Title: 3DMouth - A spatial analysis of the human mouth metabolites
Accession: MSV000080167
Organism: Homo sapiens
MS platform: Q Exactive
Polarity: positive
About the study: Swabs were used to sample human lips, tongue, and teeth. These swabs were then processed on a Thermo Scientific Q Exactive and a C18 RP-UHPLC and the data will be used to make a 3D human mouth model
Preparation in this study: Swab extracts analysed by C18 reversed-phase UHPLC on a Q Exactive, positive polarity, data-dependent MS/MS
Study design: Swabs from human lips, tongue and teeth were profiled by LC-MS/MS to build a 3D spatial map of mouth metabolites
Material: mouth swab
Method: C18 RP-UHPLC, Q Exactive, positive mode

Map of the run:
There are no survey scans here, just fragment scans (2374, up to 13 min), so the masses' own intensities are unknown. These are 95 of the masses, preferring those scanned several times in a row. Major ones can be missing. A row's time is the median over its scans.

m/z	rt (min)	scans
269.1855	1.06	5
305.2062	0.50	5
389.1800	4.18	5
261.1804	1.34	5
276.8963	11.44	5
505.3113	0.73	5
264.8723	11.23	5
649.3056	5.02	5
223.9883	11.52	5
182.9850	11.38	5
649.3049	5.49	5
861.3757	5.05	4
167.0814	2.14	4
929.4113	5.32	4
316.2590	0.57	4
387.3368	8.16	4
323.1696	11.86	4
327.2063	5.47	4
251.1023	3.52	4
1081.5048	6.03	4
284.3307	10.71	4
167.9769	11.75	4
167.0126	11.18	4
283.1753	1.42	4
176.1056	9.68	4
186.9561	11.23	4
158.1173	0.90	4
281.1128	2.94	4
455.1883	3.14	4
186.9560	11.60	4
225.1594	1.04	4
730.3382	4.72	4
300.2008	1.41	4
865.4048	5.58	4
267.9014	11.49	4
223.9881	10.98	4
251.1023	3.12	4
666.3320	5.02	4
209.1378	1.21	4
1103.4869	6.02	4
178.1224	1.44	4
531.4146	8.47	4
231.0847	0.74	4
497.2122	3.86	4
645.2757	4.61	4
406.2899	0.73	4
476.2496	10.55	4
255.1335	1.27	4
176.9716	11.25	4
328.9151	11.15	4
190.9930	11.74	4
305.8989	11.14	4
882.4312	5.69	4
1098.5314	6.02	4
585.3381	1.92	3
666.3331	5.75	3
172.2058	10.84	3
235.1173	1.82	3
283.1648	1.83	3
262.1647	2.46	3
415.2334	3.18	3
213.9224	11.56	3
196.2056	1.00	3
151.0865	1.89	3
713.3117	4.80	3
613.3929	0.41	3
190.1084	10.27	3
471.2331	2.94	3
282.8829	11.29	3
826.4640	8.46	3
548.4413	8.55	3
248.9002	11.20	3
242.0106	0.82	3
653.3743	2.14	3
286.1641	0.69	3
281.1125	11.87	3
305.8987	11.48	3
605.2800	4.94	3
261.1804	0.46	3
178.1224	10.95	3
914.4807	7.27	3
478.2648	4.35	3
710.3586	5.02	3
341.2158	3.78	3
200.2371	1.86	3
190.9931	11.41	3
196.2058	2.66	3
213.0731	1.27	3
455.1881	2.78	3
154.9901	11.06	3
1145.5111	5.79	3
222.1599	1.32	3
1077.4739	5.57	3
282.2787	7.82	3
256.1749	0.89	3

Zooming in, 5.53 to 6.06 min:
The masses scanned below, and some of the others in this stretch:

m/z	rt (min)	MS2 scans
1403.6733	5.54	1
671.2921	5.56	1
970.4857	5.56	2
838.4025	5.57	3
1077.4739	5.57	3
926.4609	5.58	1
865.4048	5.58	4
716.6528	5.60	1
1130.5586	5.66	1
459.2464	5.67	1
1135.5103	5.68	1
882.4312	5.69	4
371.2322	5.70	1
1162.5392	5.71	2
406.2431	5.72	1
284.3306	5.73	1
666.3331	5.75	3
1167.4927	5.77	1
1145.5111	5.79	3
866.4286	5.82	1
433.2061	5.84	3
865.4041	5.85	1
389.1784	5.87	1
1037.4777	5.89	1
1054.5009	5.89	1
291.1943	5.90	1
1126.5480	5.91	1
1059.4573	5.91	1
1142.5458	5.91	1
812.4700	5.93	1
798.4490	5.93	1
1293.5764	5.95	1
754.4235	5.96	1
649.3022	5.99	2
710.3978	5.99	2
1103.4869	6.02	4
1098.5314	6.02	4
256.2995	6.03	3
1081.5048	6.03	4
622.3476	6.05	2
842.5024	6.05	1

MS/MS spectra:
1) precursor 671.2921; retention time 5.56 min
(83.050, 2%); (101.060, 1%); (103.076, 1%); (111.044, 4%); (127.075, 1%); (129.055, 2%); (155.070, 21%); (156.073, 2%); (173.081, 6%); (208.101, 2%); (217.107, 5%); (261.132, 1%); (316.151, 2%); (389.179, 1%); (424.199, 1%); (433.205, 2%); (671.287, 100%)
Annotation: Likely formula C30H48O15 ([M+Na]+, ion C30H48NaO15+). Class: Carboxylic acids and derivatives. This ion alone may not settle the call.
Annotated peaks: 83.050 C5H7O+ | 101.060 C5H9O2+ | 103.076 C5H11O2+ | 111.044 C6H7O2+ | 127.075 C7H11O2+ | 129.055 C6H9O3+ | 671.287 precursor

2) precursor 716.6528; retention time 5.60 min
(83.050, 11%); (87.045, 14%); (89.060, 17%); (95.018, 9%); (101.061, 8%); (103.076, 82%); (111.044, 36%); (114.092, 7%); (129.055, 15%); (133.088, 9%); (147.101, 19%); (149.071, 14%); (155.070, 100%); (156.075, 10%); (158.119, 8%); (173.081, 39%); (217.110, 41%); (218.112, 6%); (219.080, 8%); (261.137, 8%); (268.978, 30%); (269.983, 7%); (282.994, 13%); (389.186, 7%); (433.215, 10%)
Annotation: Low-mass fragments fit 89.060 C4H9O2+, 87.045 C4H7O2+. Commonly read as 89.060 (polyethylene glycol unit), though other structures fit.

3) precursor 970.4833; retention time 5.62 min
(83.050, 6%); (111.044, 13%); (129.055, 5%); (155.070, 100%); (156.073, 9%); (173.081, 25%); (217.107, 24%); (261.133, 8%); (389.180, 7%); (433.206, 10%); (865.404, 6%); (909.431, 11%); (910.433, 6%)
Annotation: Tentative composition C44H76NO22+.
Annotated peaks: 83.050 C5H7O+ | 111.044 C6H7O2+ | 129.055 C6H9O3+ | 173.081 C8H13O4+ | 217.107 C10H17O5+ | 261.133 C12H21O6+ | 865.404 C40H65O20+ (loss of C4H11NO2) | 909.431 C42H69O21+ (loss of C2H7NO) | 910.433 C41H68NO21+ (loss of C3H8O)

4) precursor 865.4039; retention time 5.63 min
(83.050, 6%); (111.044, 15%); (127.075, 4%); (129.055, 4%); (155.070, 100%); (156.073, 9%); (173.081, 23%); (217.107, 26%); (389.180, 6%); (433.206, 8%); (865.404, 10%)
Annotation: Tentative composition C40H65O20+.
Annotated peaks: 83.050 C5H7O+ | 111.044 C6H7O2+ | 127.075 C7H11O2+ | 129.055 C6H9O3+ | 173.081 C8H13O4+ | 217.107 C10H17O5+ | 865.404 precursor

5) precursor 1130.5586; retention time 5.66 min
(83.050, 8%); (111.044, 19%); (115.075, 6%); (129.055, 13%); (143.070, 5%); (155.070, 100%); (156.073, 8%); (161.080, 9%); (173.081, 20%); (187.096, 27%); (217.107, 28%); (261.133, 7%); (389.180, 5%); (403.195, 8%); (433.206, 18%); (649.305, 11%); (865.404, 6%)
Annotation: Tentative composition C51H88NO26+.
Annotated peaks: 83.050 C5H7O+ | 111.044 C6H7O2+ | 115.075 C6H11O2+ | 129.055 C6H9O3+ | 143.070 C7H11O3+ | 161.080 C7H13O4+ | 173.081 C8H13O4+ | 187.096 C9H15O4+ | 217.107 C10H17O5+ | 261.133 C12H21O6+ | 649.305 C30H49O15+

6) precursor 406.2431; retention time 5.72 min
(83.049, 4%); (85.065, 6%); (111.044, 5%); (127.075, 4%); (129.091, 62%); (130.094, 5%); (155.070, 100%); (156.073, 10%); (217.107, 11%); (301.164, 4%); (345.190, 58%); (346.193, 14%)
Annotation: Tentative formulas, best first: C19H36NO8+, score 0.31.

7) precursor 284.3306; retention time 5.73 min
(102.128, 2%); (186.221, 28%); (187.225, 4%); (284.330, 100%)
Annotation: Tentative composition C19H42N+.
Annotated peaks: 102.128 C6H16N+ (loss of C13H26) | 186.221 C12H28N+ (loss of C7H14) | 284.330 precursor

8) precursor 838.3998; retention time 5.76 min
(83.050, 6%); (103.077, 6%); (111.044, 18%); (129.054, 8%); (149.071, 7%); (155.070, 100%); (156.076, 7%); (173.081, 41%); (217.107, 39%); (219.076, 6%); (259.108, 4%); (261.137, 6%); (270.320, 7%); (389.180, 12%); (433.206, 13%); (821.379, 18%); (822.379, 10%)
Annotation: Likely formula C38H60O19 ([M+NH4]+, ion C38H64NO19+).
Annotated peaks: 83.050 C5H7O+ | 103.077 C5H11O2+ | 111.044 C6H7O2+ | 129.054 C6H9O3+ | 173.081 C8H13O4+ | 217.107 C10H17O5+ | 389.180 C18H29O9+ | 821.379 C38H61O19+ (loss of NH3) | 822.379 C37H60NO19+ (loss of CH4)

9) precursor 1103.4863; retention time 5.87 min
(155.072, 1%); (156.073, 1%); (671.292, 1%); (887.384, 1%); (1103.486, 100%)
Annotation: Tentative composition C52H79O25+. This scan alone may not settle the call.
Possible structures for C52H78O25 [M+H]+ (probability): COCC1OC(OC2C(COCc3ccccc3)OC(C)C(OC)C2OC)C(OC)C(OC)C1OC1OC(CO)C(OC2OC(CO)C(OC3OC4COC(c5ccccc5)OC4C(O)C3O)C(O)C2O)C(OC)C1OC, p=11% | not listed, p=89%

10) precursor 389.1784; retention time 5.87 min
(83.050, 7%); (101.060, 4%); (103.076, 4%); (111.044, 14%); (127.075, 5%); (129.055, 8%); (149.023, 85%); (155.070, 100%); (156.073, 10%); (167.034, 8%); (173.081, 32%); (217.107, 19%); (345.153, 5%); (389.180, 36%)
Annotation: Tentatively 1,4,7,14,17-pentaoxacyclotricosane-8,13,18,23-tetrone, O=C1CCCCC(=O)OCCOC(=O)CCCCC(=O)OCCOCCO1 (C18H28O9, [M+H]+).
Possible structures for C18H28O9 [M+H]+ (probability): 1,4,7,14,17-pentaoxacyclotricosane-8,13,18,23-tetrone, O=C1CCCCC(=O)OCCOC(=O)CCCCC(=O)OCCOCCO1, p=65% | not listed, p=35%
Annotated peaks: 83.050 C5H7O+ | 101.060 C5H9O2+ | 103.076 C5H11O2+ | 111.044 C6H7O2+ | 127.075 C7H11O2+ | 129.055 C6H9O3+ | 149.023 C8H5O3+ | 167.034 C8H7O4+ | 173.081 C8H13O4+ | 217.107 C10H17O5+ (loss of C8H12O4) | 345.153 C16H25O8+ (loss of C2H4O) | 389.180 precursor

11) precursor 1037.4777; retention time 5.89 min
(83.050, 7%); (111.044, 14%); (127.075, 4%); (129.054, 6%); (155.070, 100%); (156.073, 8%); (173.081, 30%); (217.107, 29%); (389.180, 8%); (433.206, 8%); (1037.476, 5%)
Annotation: Tentative composition C48H77O24+.
Annotated peaks: 83.050 C5H7O+ | 111.044 C6H7O2+ | 127.075 C7H11O2+ | 129.054 C6H9O3+ | 173.081 C8H13O4+ | 217.107 C10H17O5+ | 1037.476 precursor

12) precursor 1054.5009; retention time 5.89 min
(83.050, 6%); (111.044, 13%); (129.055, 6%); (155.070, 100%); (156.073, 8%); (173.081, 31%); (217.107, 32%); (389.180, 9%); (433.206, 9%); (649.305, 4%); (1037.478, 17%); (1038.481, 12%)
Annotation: Tentative composition C48H80NO24+.
Annotated peaks: 83.050 C5H7O+ | 111.044 C6H7O2+ | 129.055 C6H9O3+ | 173.081 C8H13O4+ | 217.107 C10H17O5+ | 649.305 C30H49O15+ | 1037.478 C48H77O24+ (loss of NH3) | 1038.481 C47H76NO24+ (loss of CH4)

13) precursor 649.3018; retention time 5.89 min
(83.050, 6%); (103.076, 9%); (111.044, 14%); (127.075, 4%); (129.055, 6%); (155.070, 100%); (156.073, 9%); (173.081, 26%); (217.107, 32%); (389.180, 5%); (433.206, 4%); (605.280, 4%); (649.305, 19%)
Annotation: Tentative composition C30H49O15+.
Possible structures for C30H48O15 [M+H]+ (probability): O=C1CCCCC(=O)OCCOCCOC(=O)CCCCC(=O)OCCOCCOC(=O)CCCCC(=O)OCCOCCO1 (in silico), p=22% | not listed, p=78%
Annotated peaks: 83.050 C5H7O+ | 103.076 C5H11O2+ | 111.044 C6H7O2+ | 127.075 C7H11O2+ | 129.055 C6H9O3+ | 173.081 C8H13O4+ | 217.107 C10H17O5+ | 389.180 C18H29O9+ | 433.206 C20H33O10+ | 605.280 C28H45O14+ (loss of C2H4O) | 649.305 precursor

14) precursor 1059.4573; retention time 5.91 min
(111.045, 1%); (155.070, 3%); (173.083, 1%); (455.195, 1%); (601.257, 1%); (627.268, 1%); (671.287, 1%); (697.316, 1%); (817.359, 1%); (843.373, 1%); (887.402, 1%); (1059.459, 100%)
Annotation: Likely formula C48H76O24 ([M+Na]+, ion C48H76NaO24+). This ion alone may not settle the call.
Annotated peaks: 111.045 C6H7O2+ | 173.083 C8H13O4+ | 1059.459 precursor

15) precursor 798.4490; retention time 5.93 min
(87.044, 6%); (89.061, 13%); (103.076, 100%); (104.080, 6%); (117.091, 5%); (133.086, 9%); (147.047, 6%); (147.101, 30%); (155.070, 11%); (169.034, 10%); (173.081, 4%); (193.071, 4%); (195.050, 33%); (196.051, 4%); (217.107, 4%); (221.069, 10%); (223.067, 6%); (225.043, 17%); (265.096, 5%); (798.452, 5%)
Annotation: Low-mass fragments fit 89.061 C4H9O2+, 87.044 C4H7O2+.

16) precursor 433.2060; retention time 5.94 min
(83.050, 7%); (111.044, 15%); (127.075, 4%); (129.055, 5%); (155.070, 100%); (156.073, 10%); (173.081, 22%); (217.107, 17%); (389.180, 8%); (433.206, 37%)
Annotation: Tentatively 1,4,7,14,17,20-hexaoxacyclohexacosane-8,13,21,26-tetrone, O=C1CCCCC(=O)OCCOCCOC(=O)CCCCC(=O)OCCOCCO1 (C20H32O10, [M+H]+). Class: Carboxylic acids and derivatives.
Possible structures for C20H32O10 [M+H]+ (probability): 1,4,7,14,17,20-hexaoxacyclohexacosane-8,13,21,26-tetrone, O=C1CCCCC(=O)OCCOCCOC(=O)CCCCC(=O)OCCOCCO1, p=67% | not listed, p=33%
Annotated peaks: 83.050 C5H7O+ | 111.044 C6H7O2+ | 127.075 C7H11O2+ | 129.055 C6H9O3+ | 173.081 C8H13O4+ | 217.107 C10H17O5+ | 389.180 C18H29O9+ (loss of C2H4O) | 433.206 precursor

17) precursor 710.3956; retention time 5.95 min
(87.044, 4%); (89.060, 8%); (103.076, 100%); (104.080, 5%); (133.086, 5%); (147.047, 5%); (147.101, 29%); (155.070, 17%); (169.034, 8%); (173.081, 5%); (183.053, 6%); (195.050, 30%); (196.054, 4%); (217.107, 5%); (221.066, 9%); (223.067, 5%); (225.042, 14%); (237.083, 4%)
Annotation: Low-mass fragments fit 89.060 C4H9O2+. Tentative formulas, best first: C33H60NO15+, score 0.19.

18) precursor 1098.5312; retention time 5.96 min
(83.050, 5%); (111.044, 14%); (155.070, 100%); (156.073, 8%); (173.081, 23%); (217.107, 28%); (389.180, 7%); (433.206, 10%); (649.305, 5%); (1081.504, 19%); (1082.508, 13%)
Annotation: Likely formula C50H80O25 ([M+NH4]+, ion C50H84NO25+).
Annotated peaks: 83.050 C5H7O+ | 111.044 C6H7O2+ | 173.081 C8H13O4+ | 217.107 C10H17O5+ | 649.305 C30H49O15+ | 1081.504 C50H81O25+ (loss of NH3) | 1082.508 C49H80NO25+ (loss of CH4)

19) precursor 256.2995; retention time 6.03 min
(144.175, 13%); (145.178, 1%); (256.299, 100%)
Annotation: Composition C17H38N+; not identified further. Class: Organonitrogen compounds.
Annotated peaks: 144.175 C9H22N+ (loss of C8H16) | 256.299 precursor

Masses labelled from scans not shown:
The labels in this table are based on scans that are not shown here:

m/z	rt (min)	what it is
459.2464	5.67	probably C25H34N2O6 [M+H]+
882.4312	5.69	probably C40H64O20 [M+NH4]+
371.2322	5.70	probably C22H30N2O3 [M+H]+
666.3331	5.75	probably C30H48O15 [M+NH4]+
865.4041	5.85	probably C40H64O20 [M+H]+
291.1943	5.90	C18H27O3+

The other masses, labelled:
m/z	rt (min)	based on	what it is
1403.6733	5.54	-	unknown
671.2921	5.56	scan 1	probably C30H48O15 [M+Na]+
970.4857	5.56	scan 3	tentatively C44H76NO22+
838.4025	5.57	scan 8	probably C38H60O19 [M+NH4]+
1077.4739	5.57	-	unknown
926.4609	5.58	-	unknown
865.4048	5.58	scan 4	tentatively C40H65O20+
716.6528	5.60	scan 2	unknown
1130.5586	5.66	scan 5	tentatively C51H88NO26+
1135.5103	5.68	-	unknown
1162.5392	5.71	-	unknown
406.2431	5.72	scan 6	unknown
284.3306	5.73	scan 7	tentatively C19H42N+
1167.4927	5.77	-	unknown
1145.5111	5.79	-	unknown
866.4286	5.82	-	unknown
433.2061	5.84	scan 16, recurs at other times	tentatively 1,4,7,14,17,20-hexaoxacyclohexacosane-8,13,21,26-tetrone, C20H32O10 [M+H]+, usually a lab contaminant (perhaps background, or a peak's tail)
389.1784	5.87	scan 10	tentatively 1,4,7,14,17-pentaoxacyclotricosane-8,13,18,23-tetrone, C18H28O9 [M+H]+, usually a lab contaminant
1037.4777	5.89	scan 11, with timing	probably [M+H]+ of the molecule that gives 1059.4573 (C48H76O24)
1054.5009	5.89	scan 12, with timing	probably [M+NH4]+ of the molecule that gives 1059.4573 (C48H76O24)
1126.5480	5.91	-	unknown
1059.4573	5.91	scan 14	probably C48H76O24 [M+Na]+
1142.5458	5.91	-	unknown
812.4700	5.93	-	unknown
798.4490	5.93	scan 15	unknown
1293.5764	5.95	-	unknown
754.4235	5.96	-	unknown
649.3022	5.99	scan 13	tentatively C30H49O15+
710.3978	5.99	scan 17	unknown
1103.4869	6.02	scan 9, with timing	tentatively C52H79O25+, though it may just be [M+Na]+ of the molecule that gives 1098.5314 (C50H80O25)
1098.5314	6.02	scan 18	probably C50H80O25 [M+NH4]+
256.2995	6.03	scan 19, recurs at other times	C17H38N+ (perhaps background, or a peak's tail)
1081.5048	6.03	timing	probably [M+H]+ of the molecule that gives 1098.5314 (C50H80O25)
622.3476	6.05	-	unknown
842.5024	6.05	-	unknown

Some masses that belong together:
- At 5.91 min, 3 masses probably come from one molecule, C48H76O24: 1059.4573 [M+Na]+, 1037.4777 [M+H]+ and 1054.5009 [M+NH4]+.
- At 6.02 min, 2 masses probably come from one molecule, C50H80O25: 1098.5314 [M+NH4]+ and 1081.5048 [M+H]+.